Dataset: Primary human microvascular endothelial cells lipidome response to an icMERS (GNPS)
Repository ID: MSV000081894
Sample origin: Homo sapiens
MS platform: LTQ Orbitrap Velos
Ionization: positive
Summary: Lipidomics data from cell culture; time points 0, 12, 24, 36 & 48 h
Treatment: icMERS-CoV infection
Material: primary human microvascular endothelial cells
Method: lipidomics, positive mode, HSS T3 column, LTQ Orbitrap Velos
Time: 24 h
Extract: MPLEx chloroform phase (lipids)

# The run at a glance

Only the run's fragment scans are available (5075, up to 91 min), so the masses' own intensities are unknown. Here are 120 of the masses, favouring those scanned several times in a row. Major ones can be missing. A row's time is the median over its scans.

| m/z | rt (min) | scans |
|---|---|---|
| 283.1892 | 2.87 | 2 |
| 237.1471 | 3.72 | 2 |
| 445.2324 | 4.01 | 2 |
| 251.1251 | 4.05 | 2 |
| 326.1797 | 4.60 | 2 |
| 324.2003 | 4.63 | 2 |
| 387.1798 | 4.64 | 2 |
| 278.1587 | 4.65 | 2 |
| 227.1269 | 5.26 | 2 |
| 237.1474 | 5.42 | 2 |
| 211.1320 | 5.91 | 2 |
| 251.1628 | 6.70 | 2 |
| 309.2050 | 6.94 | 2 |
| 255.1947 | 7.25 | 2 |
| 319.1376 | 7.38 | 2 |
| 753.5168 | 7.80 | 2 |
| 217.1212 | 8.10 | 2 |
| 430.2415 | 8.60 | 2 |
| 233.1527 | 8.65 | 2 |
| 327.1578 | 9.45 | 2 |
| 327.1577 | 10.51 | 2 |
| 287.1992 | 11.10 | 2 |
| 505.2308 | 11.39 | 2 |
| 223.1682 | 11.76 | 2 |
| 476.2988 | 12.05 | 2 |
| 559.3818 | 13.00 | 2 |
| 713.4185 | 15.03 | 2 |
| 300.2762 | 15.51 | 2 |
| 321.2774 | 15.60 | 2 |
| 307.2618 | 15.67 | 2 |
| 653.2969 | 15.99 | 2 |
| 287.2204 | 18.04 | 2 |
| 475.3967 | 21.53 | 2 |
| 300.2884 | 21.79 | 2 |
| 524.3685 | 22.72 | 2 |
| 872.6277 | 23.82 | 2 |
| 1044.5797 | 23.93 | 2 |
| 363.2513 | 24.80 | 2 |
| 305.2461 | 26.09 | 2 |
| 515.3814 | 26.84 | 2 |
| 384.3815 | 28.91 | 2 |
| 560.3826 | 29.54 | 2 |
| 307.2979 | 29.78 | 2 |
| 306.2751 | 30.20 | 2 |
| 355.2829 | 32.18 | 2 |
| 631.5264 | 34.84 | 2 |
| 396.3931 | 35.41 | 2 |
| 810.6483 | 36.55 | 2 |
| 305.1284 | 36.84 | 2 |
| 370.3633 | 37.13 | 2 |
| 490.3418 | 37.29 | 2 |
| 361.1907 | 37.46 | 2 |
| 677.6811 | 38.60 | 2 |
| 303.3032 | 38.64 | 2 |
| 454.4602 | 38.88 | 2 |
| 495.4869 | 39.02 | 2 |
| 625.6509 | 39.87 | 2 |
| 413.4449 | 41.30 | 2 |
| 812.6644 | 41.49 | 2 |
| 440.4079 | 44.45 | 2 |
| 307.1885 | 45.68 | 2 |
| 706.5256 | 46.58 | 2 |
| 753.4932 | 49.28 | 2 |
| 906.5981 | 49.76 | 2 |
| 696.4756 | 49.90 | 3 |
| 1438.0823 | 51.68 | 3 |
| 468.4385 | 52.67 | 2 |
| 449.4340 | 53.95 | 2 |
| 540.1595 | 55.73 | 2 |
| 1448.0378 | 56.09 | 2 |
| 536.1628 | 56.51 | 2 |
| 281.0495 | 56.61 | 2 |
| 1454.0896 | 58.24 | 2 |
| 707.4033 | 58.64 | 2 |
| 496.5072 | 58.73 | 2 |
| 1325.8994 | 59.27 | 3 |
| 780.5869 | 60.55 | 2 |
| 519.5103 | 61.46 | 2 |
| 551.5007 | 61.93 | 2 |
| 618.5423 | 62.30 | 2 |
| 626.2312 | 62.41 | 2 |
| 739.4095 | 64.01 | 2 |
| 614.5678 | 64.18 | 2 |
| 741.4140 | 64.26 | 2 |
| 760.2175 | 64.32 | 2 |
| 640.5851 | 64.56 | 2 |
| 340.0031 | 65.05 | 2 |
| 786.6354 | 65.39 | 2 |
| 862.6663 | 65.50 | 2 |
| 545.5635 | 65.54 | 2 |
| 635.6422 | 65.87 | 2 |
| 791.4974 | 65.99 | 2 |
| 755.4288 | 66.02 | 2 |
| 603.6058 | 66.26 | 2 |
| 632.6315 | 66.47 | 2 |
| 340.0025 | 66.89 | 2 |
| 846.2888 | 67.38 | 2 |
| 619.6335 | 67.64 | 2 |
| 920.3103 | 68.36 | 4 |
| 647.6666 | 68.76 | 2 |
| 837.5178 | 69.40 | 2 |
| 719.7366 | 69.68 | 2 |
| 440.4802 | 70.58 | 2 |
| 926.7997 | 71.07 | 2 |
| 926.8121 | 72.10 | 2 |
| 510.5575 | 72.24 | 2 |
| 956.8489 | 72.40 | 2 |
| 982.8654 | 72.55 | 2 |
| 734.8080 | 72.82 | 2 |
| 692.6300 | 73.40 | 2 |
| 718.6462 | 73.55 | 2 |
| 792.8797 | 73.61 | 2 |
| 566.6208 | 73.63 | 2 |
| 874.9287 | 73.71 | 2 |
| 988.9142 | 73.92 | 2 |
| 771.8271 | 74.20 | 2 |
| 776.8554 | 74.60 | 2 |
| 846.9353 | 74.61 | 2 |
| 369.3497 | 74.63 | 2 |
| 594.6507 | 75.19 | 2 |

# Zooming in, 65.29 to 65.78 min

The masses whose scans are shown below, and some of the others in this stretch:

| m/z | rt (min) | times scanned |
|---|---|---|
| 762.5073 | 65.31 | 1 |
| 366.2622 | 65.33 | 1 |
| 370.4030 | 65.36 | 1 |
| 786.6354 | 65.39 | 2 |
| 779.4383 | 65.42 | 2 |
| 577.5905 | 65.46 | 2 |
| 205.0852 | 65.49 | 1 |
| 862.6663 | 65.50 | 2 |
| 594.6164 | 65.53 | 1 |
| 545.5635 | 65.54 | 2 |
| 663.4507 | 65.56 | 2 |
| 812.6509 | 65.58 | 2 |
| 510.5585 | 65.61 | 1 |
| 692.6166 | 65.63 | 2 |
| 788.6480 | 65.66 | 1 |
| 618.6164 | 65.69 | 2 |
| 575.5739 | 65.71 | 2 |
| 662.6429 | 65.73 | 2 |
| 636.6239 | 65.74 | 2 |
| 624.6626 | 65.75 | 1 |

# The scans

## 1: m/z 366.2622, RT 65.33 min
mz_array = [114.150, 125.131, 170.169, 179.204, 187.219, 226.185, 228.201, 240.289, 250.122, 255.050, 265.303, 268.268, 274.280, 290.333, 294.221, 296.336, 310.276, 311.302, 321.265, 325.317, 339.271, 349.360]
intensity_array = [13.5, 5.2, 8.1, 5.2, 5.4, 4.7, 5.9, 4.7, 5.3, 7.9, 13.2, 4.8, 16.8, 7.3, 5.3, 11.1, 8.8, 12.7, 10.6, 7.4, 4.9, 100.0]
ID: Ion formula probably C21H36NO4+. Some main peaks are unassigned, so the spectrum may be mixed.

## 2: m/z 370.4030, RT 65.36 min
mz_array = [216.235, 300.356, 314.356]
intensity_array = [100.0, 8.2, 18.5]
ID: Ion formula probably C24H52NO+. Some main peaks are unassigned, so the spectrum may be mixed.

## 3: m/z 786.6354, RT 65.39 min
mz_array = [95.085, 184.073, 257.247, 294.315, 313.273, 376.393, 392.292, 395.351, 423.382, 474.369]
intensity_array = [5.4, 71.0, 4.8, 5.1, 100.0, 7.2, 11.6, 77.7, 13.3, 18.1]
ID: Ion formula C45H89NO7P+; adduct and structure open.
Assigned peaks: 95.085: C7H11+; 184.073: C5H15NO4P+; 257.247: C16H33O2+; 294.315: C20H40N+; 313.273: C19H37O3+; 376.393: C26H50N+; 392.292: C20H43NO4P+; 395.351: C25H47O3+; 423.382: C27H51O3+; 474.369: C26H53NO4P+

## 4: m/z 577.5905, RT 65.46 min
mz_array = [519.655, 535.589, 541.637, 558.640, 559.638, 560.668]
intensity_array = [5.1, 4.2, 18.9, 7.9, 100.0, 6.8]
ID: Ion formula probably C39H77O2+. This scan alone may not settle the call.

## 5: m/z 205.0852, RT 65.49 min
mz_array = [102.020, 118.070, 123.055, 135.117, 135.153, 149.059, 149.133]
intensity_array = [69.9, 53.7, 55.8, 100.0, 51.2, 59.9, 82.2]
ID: Ion formula probably C12H13O3+. This scan alone may not settle the call.

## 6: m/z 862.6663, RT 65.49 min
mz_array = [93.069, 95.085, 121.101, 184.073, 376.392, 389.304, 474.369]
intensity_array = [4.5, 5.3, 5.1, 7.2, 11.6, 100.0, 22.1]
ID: Ion formula C51H93NO7P+; adduct and structure open. Class: Glycerophospholipids.
Assigned peaks: 93.069: C7H9+; 95.085: C7H11+; 121.101: C9H13+; 184.073: C5H15NO4P+; 376.392: C26H50N+; 389.304: C25H41O3+; 474.369: C26H53NO4P+

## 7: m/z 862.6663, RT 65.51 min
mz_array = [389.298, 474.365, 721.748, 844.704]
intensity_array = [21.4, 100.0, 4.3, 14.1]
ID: Ion formula C51H93NO7P+; adduct and structure open. This scan alone may not settle the call.

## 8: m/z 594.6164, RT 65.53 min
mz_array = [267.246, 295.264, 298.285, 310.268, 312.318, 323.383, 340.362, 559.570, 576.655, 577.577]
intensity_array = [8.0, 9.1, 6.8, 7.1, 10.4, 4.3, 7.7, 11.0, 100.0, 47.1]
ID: Ion formula C39H80NO2+; adduct and structure open. This scan alone may not settle the call.

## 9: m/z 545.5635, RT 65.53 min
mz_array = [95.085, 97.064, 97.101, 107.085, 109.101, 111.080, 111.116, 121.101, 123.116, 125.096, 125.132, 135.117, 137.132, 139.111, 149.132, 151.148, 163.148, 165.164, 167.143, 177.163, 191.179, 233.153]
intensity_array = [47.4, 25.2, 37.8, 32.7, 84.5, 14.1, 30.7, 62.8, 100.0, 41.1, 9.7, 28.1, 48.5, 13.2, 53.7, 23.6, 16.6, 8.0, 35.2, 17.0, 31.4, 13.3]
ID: Ion formula probably C38H73O+. Another ion of the same compound would help confirm this.
Assigned peaks: 95.085: C7H11+; 97.064: C6H9O+; 97.101: C7H13+; 107.085: C8H11+; 109.101: C8H13+; 111.080: C7H11O+; 111.116: C8H15+; 121.101: C9H13+; 123.116: C9H15+; 125.096: C8H13O+; 125.132: C9H17+; 135.117: C10H15+; 137.132: C10H17+; 139.111: C9H15O+; 149.132: C11H17+; 151.148: C11H19+; 163.148: C12H19+; 165.164: C12H21+; 167.143: C11H19O+; 177.163: C13H21+; 191.179: C14H23+

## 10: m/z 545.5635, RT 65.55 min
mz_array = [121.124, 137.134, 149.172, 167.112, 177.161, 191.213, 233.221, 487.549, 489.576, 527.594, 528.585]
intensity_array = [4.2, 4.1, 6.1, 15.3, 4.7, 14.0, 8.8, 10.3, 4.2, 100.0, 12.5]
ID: Ion formula probably C38H73O+. Another ion of the same compound would help confirm this. Some main peaks are unassigned, so the spectrum may be mixed.

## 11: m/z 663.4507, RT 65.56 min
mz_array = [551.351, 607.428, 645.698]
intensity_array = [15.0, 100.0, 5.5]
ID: Ion formula C42H64O4P+; adduct and structure open. This scan alone may not settle the call.

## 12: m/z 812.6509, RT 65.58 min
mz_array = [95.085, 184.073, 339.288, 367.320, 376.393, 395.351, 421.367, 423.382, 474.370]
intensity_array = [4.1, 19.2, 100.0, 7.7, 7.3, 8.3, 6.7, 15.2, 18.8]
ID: Likely formula C47H90NO7P ([M+H]+, ion C47H91NO7P+). Class: Glycerophospholipids.
Assigned peaks: 95.085: C7H11+; 184.073: C5H15NO4P+; 339.288: C21H39O3+; 367.320: C23H43O3+; 376.393: C26H50N+; 395.351: C25H47O3+; 421.367: C27H49O3+; 423.382: C27H51O3+; 474.370: C26H53NO4P+

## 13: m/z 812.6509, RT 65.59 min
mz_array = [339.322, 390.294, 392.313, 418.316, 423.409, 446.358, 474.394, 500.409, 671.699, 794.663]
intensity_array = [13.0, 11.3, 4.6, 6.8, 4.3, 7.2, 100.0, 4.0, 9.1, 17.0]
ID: Likely formula C47H90NO7P ([M+H]+, ion C47H91NO7P+). Class: Glycerophospholipids. This scan alone may not settle the call.
Assigned peaks: 474.394: C30H52NO3+

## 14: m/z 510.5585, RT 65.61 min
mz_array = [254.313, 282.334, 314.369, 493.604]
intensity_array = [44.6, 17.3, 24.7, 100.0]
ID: Ion formula C34H72NO+; adduct and structure open. This scan alone may not settle the call.

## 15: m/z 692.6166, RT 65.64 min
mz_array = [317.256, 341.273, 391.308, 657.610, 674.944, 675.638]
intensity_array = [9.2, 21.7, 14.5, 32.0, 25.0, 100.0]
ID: Likely inorganic or metal-containing ion.

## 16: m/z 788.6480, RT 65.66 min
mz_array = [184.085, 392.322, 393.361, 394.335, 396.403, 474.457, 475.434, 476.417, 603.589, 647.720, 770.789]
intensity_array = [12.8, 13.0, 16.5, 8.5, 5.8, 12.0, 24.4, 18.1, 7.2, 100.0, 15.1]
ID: Ion formula probably C45H91NO7P+. This scan alone may not settle the call. Some main peaks are unassigned, so the spectrum may be mixed.

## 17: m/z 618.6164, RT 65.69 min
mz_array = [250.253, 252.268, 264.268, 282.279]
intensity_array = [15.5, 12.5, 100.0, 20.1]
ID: [M+H-H2O]+ of Cer 18:1;O2/23:0, C41H81NO3 (rule-based lipid annotation). Double-bond positions are not determined.
Assigned peaks: 250.253: C17H32N+; 252.268: C17H34N+; 264.268: C18H34N+; 282.279: C18H36NO+

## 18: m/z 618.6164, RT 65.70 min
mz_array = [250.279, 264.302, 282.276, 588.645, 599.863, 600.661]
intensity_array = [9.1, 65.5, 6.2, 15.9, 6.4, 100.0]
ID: Ion formula probably C41H80NO2+. This scan alone may not settle the call. Some main peaks are unassigned, so the spectrum may be mixed.

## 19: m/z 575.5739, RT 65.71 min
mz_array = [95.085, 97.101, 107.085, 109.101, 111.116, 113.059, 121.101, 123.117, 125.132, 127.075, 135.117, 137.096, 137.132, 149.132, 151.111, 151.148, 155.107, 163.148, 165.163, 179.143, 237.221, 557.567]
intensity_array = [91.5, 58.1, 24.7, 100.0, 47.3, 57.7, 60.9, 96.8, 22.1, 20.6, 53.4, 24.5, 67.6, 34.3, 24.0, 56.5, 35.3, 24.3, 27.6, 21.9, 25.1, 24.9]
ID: Ion formula probably C39H75O2+.
Assigned peaks: 95.085: C7H11+; 97.101: C7H13+; 107.085: C8H11+; 109.101: C8H13+; 111.116: C8H15+; 113.059: C6H9O2+; 121.101: C9H13+; 123.117: C9H15+; 125.132: C9H17+; 127.075: C7H11O2+; 135.117: C10H15+; 137.096: C9H13O+; 137.132: C10H17+; 149.132: C11H17+; 151.111: C10H15O+; 151.148: C11H19+; 155.107: C9H15O2+; 163.148: C12H19+; 165.163: C12H21+; 179.143: C12H19O+; 237.221: C16H29O+

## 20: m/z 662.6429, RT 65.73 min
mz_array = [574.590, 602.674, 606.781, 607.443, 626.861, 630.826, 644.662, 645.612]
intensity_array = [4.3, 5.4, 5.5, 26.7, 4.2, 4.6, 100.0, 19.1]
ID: Likely inorganic or metal-containing ion.

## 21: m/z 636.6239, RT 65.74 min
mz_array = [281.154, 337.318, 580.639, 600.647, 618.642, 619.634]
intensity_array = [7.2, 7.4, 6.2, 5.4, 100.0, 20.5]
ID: Likely inorganic or metal-containing ion.

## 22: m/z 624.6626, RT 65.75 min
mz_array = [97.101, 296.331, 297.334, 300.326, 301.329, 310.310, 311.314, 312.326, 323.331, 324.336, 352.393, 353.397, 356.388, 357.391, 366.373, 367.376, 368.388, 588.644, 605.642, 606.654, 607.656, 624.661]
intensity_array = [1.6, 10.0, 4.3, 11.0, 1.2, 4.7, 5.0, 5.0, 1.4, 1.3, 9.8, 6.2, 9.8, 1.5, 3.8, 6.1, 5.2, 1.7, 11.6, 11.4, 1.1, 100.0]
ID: Ion formula probably C41H86NO2+. This scan alone may not settle the call.
Assigned peaks: 97.101: C7H13+; 296.331: C20H42N+; 300.326: C19H42NO+; 310.310: C20H40NO+; 312.326: C20H42NO+; 323.331: C22H43O+; 352.393: C24H50N+; 356.388: C23H50NO+; 368.388: C24H50NO+; 588.644: C41H82N+ loss of 2 H2O; 606.654: C41H84NO+ loss of H2O; 624.661: precursor

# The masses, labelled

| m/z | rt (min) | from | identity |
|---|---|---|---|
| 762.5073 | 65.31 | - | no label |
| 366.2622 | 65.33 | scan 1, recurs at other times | tentatively C21H36NO4+ (the spectrum may be mixed) (perhaps background, or a peak's tail) |
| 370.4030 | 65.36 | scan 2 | tentatively C24H52NO+ (the spectrum may be mixed) |
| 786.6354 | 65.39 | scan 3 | C45H89NO7P+ |
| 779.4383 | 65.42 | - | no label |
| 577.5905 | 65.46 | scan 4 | tentatively C39H77O2+ |
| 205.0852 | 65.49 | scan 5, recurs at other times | tentatively C12H13O3+ (perhaps background, or a peak's tail) |
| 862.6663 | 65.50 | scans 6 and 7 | C51H93NO7P+ |
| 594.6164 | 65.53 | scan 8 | probably C39H80NO2+ |
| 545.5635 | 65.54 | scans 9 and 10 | tentatively C38H73O+ |
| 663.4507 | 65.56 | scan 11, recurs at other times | probably C42H64O4P+ (perhaps background, or a peak's tail) |
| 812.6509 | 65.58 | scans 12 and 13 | probably C47H90NO7P [M+H]+ |
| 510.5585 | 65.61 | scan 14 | probably C34H72NO+ |
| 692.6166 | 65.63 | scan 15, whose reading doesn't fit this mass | no label |
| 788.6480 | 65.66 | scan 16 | tentatively C45H91NO7P+ (the spectrum may be mixed) |
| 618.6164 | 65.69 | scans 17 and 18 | Cer 18:1;O2/23:0, C41H81NO3 [M+H-H2O]+ |
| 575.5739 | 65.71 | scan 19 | tentatively C39H75O2+ |
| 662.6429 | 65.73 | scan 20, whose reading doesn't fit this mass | no label |
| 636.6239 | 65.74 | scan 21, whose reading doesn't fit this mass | no label |
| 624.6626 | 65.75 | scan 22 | tentatively C41H86NO2+ |